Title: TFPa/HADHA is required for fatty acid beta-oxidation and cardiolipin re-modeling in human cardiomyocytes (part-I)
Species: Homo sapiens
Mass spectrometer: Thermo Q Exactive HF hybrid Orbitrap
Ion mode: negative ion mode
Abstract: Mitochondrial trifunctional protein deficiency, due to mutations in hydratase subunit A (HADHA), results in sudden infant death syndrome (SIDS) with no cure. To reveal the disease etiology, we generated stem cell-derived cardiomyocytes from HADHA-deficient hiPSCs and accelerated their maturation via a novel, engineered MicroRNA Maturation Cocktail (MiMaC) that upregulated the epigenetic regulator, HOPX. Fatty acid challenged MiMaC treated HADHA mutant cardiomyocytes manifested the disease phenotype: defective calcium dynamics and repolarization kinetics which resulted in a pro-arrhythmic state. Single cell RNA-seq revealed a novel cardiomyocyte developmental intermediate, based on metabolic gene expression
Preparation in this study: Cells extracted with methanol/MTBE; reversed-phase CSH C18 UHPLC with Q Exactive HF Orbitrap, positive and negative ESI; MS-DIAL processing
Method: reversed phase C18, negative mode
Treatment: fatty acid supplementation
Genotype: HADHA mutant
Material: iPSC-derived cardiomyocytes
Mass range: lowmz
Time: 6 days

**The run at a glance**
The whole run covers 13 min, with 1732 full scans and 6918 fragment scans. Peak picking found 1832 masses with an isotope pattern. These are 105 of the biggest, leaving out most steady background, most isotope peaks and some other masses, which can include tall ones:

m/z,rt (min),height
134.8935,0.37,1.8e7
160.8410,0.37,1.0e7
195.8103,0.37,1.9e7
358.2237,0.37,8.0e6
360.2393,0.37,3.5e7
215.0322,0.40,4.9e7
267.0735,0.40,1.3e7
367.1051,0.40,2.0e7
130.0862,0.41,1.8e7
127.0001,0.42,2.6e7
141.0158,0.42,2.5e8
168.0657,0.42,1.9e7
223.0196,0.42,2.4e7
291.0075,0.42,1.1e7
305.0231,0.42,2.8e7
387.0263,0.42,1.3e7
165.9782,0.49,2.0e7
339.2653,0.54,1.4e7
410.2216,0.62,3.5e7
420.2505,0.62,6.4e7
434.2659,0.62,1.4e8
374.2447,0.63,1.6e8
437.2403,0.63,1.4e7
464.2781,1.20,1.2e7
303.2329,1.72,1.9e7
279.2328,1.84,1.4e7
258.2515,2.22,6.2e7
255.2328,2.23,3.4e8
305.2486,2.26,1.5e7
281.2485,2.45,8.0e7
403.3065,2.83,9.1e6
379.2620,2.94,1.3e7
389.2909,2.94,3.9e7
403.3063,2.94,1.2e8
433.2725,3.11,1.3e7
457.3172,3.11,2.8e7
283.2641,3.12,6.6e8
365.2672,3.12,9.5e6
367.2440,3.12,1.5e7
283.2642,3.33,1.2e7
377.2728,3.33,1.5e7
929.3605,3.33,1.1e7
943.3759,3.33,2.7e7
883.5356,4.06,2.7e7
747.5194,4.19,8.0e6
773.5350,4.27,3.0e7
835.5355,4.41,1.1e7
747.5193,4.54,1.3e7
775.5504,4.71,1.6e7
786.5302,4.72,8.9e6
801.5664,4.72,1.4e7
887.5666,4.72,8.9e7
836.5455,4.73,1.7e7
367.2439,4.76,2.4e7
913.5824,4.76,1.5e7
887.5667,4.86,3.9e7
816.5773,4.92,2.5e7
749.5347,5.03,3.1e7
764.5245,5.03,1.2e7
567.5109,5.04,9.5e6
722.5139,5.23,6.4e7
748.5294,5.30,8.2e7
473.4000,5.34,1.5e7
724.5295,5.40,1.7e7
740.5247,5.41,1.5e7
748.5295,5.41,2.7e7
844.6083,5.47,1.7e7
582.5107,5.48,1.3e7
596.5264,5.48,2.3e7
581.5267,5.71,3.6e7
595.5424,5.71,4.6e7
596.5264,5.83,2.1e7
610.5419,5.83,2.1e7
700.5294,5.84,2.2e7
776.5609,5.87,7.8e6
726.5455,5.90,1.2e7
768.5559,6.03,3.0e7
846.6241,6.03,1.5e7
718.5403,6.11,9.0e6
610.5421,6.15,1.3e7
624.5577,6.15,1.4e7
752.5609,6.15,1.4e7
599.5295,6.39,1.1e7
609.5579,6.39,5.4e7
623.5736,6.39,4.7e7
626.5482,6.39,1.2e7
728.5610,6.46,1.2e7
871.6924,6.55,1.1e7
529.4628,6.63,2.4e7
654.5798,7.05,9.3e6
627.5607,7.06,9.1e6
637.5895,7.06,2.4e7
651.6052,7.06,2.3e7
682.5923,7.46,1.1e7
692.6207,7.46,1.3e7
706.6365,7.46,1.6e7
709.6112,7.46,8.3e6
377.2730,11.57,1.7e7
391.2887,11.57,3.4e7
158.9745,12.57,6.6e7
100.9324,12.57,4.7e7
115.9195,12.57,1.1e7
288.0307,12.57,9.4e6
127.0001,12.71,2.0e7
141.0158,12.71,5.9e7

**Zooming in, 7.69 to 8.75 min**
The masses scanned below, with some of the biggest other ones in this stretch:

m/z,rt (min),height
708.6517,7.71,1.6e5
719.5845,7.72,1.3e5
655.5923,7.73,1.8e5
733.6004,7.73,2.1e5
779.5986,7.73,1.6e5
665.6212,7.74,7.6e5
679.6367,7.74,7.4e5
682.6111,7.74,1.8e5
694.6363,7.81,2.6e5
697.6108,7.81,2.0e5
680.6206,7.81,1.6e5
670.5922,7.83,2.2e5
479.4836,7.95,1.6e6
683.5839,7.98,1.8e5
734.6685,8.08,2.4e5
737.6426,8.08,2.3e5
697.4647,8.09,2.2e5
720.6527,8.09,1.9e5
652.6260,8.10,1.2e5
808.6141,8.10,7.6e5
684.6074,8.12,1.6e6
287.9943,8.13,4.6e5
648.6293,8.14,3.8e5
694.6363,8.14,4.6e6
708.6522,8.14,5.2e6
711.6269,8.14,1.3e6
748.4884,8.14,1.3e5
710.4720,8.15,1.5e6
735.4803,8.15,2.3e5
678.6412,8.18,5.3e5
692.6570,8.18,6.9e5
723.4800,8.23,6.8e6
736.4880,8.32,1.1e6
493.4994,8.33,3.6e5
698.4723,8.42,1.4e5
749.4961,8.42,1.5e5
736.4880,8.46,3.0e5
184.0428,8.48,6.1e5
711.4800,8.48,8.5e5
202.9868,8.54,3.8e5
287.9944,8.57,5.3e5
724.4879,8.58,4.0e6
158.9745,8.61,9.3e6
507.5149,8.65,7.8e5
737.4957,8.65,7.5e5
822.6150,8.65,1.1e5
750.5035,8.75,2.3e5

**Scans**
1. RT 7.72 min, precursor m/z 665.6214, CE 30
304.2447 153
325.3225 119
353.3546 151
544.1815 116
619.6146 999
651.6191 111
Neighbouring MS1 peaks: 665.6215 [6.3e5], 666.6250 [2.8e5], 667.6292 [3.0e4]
Composition C41H81N2O4-; not identified further. (p = 0.99). Likely class: Fatty Acyls.
Peak assignments: 619.6146 C40H79N2O2- (CH2O2 lost); 353.3546 C22H45N2O-; 325.3225 C20H41N2O-

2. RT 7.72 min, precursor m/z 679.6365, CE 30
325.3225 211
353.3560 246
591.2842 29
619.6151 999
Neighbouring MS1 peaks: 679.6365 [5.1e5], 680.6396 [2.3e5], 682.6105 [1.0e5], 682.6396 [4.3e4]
Comes out with scan 1, and the two masses fit one molecule, C40H80N2O2, as [M+HCOO]- there and [M+CH3COO]- here. The ion is then C42H83N2O4-.
Chance of each structure for C40H80N2O2 [M+CH3COO]-: CCCCCCCCCCCCCCCCCCCC(=O)NCCNC(=O)CCCCCCCCCCCCCCCCC (in silico) 0.12; N-[2-methyl-3-(octadecanoylamino)propyl]octadecanamide, CCCCCCCCCCCCCCCCCC(=O)NCC(C)CNC(=O)CCCCCCCCCCCCCCCCC 0.07; other 0.81
Peak assignments: 619.6151 C40H79N2O2- (C2H4O2 lost); 325.3225 C20H41N2O-

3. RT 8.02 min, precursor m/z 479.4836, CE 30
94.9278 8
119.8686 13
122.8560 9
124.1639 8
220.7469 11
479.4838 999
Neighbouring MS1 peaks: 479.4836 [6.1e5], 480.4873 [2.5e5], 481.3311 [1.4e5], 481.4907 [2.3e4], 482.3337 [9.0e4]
Ion formula probably C32H63O2-.

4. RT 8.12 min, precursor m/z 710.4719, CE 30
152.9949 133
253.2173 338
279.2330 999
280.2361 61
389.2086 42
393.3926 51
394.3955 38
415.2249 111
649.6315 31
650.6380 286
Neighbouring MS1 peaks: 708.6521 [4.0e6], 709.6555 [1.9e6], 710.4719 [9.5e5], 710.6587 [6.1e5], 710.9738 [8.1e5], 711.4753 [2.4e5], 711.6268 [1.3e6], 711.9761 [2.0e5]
Reads as multiply charged ion. This ion alone may not settle the call. (p = 0.90)

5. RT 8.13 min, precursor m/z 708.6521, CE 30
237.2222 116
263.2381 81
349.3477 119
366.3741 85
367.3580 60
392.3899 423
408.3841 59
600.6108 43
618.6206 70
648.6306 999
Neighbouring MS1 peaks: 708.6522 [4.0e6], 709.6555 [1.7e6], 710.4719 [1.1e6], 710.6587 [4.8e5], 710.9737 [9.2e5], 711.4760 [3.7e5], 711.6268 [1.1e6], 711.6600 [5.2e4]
[M+CH3COO]- of Cer 42:1;O2, C42H83NO3; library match, given at the level the spectrum supports. Class: ceramide.
Peak assignments: 648.6306 C42H82NO3- (C2H4O2 lost); 618.6206 C41H80NO2- (C3H6O3 lost); 408.3841 C26H50NO2-; 392.3899 C26H50NO-; 367.3580 C24H47O2-; 366.3741 C24H48NO-; 349.3477 C24H45O-; 263.2381 C18H31O-; 237.2222 C16H29O-

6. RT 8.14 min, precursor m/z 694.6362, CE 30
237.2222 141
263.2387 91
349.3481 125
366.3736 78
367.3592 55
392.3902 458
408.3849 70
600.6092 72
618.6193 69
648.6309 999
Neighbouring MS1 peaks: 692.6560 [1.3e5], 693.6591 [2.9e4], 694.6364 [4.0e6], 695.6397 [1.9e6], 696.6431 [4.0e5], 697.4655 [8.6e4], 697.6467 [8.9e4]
Appears at about the same time as scan 5, and the two masses fit one molecule, C42H83NO3, as [M+CH3COO]- there and [M+HCOO]- here. The ion is then C43H84NO5-.
Peak assignments: 648.6309 C42H82NO3- (CH2O2 lost); 618.6193 C41H80NO2- (C2H4O3 lost); 600.6092 C41H78NO- (C2H6O4 lost); 408.3849 C26H50NO2-; 392.3902 C26H50NO-; 366.3736 C24H48NO-; 349.3481 C24H45O-; 263.2387 C18H31O-; 237.2222 C16H29O-

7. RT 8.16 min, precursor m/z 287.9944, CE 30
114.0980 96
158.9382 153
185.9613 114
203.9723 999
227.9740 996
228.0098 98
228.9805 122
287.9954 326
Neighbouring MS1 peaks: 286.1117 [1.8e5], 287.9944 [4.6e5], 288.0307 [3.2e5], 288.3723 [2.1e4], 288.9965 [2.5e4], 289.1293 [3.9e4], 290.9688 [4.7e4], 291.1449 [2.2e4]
Reads as inorganic or metal-containing ion. (p = 0.80)

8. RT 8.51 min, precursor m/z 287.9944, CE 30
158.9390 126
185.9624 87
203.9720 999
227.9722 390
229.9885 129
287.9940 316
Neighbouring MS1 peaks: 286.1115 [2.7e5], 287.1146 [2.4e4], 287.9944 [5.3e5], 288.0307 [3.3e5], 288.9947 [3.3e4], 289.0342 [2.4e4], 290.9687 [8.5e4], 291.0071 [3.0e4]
Reads as inorganic or metal-containing ion. (p = 0.80)

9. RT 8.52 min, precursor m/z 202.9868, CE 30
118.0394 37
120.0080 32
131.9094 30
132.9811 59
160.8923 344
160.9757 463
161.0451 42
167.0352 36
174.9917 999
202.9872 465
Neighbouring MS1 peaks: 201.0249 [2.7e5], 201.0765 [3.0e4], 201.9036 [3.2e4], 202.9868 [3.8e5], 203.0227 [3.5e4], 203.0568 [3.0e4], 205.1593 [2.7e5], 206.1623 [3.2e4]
Mass differences fit CO to 174.9917, C2H2O to 160.9757.

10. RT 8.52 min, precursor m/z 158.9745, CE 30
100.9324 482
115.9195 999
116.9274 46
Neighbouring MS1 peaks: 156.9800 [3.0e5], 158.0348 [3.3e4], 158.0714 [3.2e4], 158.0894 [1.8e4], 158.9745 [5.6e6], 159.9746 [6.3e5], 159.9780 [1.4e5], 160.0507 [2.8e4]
Reads as inorganic or metal-containing ion. (p = 0.80)

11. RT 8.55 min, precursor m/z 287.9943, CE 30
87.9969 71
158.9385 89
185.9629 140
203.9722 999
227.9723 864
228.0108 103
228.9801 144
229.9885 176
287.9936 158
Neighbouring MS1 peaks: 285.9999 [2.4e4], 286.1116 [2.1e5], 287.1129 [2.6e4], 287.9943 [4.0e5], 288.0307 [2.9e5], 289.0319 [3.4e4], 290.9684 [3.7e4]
Reads as inorganic or metal-containing ion. (p = 0.80)

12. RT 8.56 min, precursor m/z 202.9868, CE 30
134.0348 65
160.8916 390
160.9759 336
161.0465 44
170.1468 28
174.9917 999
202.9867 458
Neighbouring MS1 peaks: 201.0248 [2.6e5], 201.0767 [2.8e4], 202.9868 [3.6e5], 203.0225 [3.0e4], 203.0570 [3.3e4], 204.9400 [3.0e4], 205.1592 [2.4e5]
Mass differences fit CO to 174.9917, C2H2O to 160.9759.

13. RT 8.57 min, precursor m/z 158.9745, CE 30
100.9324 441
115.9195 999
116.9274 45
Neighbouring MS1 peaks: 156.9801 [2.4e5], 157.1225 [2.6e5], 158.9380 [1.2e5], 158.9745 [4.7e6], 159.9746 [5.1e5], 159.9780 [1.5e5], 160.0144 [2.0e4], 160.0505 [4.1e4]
Reads as inorganic or metal-containing ion. (p = 0.80)

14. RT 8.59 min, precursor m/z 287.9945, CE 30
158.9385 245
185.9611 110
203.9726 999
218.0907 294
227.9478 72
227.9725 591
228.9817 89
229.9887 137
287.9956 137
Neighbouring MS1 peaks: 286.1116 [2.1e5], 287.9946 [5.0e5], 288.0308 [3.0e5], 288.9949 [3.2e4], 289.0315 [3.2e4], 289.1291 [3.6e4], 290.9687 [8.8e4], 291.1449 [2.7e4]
Reads as inorganic or metal-containing ion. (p = 0.80)

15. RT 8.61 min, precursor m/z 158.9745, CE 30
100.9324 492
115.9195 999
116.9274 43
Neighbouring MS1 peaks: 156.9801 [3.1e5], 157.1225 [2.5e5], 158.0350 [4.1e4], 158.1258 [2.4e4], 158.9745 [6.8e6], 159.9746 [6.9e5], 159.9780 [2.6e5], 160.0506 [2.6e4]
Reads as inorganic or metal-containing ion. (p = 0.80)

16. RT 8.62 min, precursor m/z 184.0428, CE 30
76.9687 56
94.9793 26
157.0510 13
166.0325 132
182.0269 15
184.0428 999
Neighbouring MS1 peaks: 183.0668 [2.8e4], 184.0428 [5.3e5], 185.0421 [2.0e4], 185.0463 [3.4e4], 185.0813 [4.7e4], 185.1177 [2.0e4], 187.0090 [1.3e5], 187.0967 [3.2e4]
Mass differences fit H2O to 166.0325.

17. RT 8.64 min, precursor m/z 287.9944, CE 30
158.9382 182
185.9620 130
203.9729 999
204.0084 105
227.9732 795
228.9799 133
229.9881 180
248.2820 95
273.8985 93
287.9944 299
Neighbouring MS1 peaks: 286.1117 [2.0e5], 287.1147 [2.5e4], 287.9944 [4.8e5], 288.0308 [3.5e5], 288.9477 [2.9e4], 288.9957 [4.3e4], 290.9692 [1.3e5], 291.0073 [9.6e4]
Reads as inorganic or metal-containing ion. (p = 0.80)

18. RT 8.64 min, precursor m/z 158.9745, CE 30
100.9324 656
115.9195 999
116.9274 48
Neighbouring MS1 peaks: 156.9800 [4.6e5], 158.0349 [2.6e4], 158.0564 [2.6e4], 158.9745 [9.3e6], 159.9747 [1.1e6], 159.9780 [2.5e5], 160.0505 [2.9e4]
Reads as inorganic or metal-containing ion. (p = 0.80)

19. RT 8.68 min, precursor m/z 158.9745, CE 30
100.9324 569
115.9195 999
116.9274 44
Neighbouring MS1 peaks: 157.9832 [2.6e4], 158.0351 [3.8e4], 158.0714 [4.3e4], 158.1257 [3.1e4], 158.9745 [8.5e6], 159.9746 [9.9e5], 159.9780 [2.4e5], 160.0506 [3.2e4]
Reads as inorganic or metal-containing ion. (p = 0.80)

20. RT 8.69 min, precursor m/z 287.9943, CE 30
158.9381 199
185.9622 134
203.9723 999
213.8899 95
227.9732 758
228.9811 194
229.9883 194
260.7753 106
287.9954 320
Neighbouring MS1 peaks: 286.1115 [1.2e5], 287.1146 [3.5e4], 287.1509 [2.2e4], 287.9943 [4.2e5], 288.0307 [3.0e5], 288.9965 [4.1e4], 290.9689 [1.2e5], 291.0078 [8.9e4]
Reads as inorganic or metal-containing ion. (p = 0.80)

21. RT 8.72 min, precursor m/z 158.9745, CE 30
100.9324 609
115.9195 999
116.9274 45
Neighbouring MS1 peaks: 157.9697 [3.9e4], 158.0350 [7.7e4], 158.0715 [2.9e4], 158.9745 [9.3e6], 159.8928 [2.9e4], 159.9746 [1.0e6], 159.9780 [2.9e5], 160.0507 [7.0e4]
Reads as inorganic or metal-containing ion. (p = 0.80)

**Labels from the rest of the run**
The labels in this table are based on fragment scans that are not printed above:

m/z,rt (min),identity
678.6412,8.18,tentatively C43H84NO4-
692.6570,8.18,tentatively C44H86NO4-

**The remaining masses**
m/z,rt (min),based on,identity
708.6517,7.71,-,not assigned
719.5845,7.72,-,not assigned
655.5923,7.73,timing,probably [M+Cl]- of the molecule that gives 679.6367 (C40H80N2O2)
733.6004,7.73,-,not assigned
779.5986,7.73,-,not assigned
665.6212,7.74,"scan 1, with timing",probably [M+HCOO]- of the molecule that gives 679.6367 (C40H80N2O2)
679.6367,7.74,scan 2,probably C40H80N2O2 [M+CH3COO]-
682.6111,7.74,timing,probably [M+NO3]- of the molecule that gives 679.6367 (C40H80N2O2)
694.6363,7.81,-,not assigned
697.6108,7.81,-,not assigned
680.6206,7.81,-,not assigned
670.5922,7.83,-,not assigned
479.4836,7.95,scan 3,tentatively C32H63O2-
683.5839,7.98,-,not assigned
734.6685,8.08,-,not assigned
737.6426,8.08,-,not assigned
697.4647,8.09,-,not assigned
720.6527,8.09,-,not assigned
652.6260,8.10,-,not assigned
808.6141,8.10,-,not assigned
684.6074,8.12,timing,probably [M+Cl]- of the molecule that gives 708.6522 (putatively Cer 42:1;O2)
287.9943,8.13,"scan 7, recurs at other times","probably an inorganic or metal-containing ion (perhaps background, or a peak's tail)"
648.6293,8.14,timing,probably [M-H]- of the molecule that gives 708.6522 (putatively Cer 42:1;O2)
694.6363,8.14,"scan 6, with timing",probably [M+HCOO]- of the molecule that gives 708.6522 (putatively Cer 42:1;O2)
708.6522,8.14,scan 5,"putatively Cer 42:1;O2, C42H83NO3 [M+CH3COO]-"
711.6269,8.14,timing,probably [M+NO3]- of the molecule that gives 708.6522 (putatively Cer 42:1;O2)
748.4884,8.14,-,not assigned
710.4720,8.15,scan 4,probably a multiply charged ion
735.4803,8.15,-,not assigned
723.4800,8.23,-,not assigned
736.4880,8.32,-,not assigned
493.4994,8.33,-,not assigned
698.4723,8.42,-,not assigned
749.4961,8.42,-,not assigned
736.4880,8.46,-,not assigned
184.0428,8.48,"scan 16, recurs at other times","not assigned (perhaps background, or a peak's tail)"
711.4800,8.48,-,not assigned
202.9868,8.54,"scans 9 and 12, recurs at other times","not assigned (perhaps background, or a peak's tail)"
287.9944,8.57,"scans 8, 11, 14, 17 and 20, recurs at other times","probably an inorganic or metal-containing ion (perhaps background, or a peak's tail)"
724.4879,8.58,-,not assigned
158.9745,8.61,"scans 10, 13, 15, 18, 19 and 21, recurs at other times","probably an inorganic or metal-containing ion (perhaps background, or a peak's tail)"
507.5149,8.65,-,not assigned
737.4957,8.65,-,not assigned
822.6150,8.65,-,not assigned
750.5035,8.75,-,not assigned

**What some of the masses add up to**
- At 7.74 min, 4 masses probably come from one molecule, C40H80N2O2: 679.6367 [M+CH3COO]-, 665.6212 [M+HCOO]-, 655.5923 [M+Cl]- and 682.6111 [M+NO3]-.
- At 8.14 min, 5 masses probably come from one molecule, putatively Cer 42:1;O2 (C42H83NO3): 708.6522 [M+CH3COO]-, 648.6293 [M-H]-, 694.6363 [M+HCOO]-, 684.6074 [M+Cl]- and 711.6269 [M+NO3]-.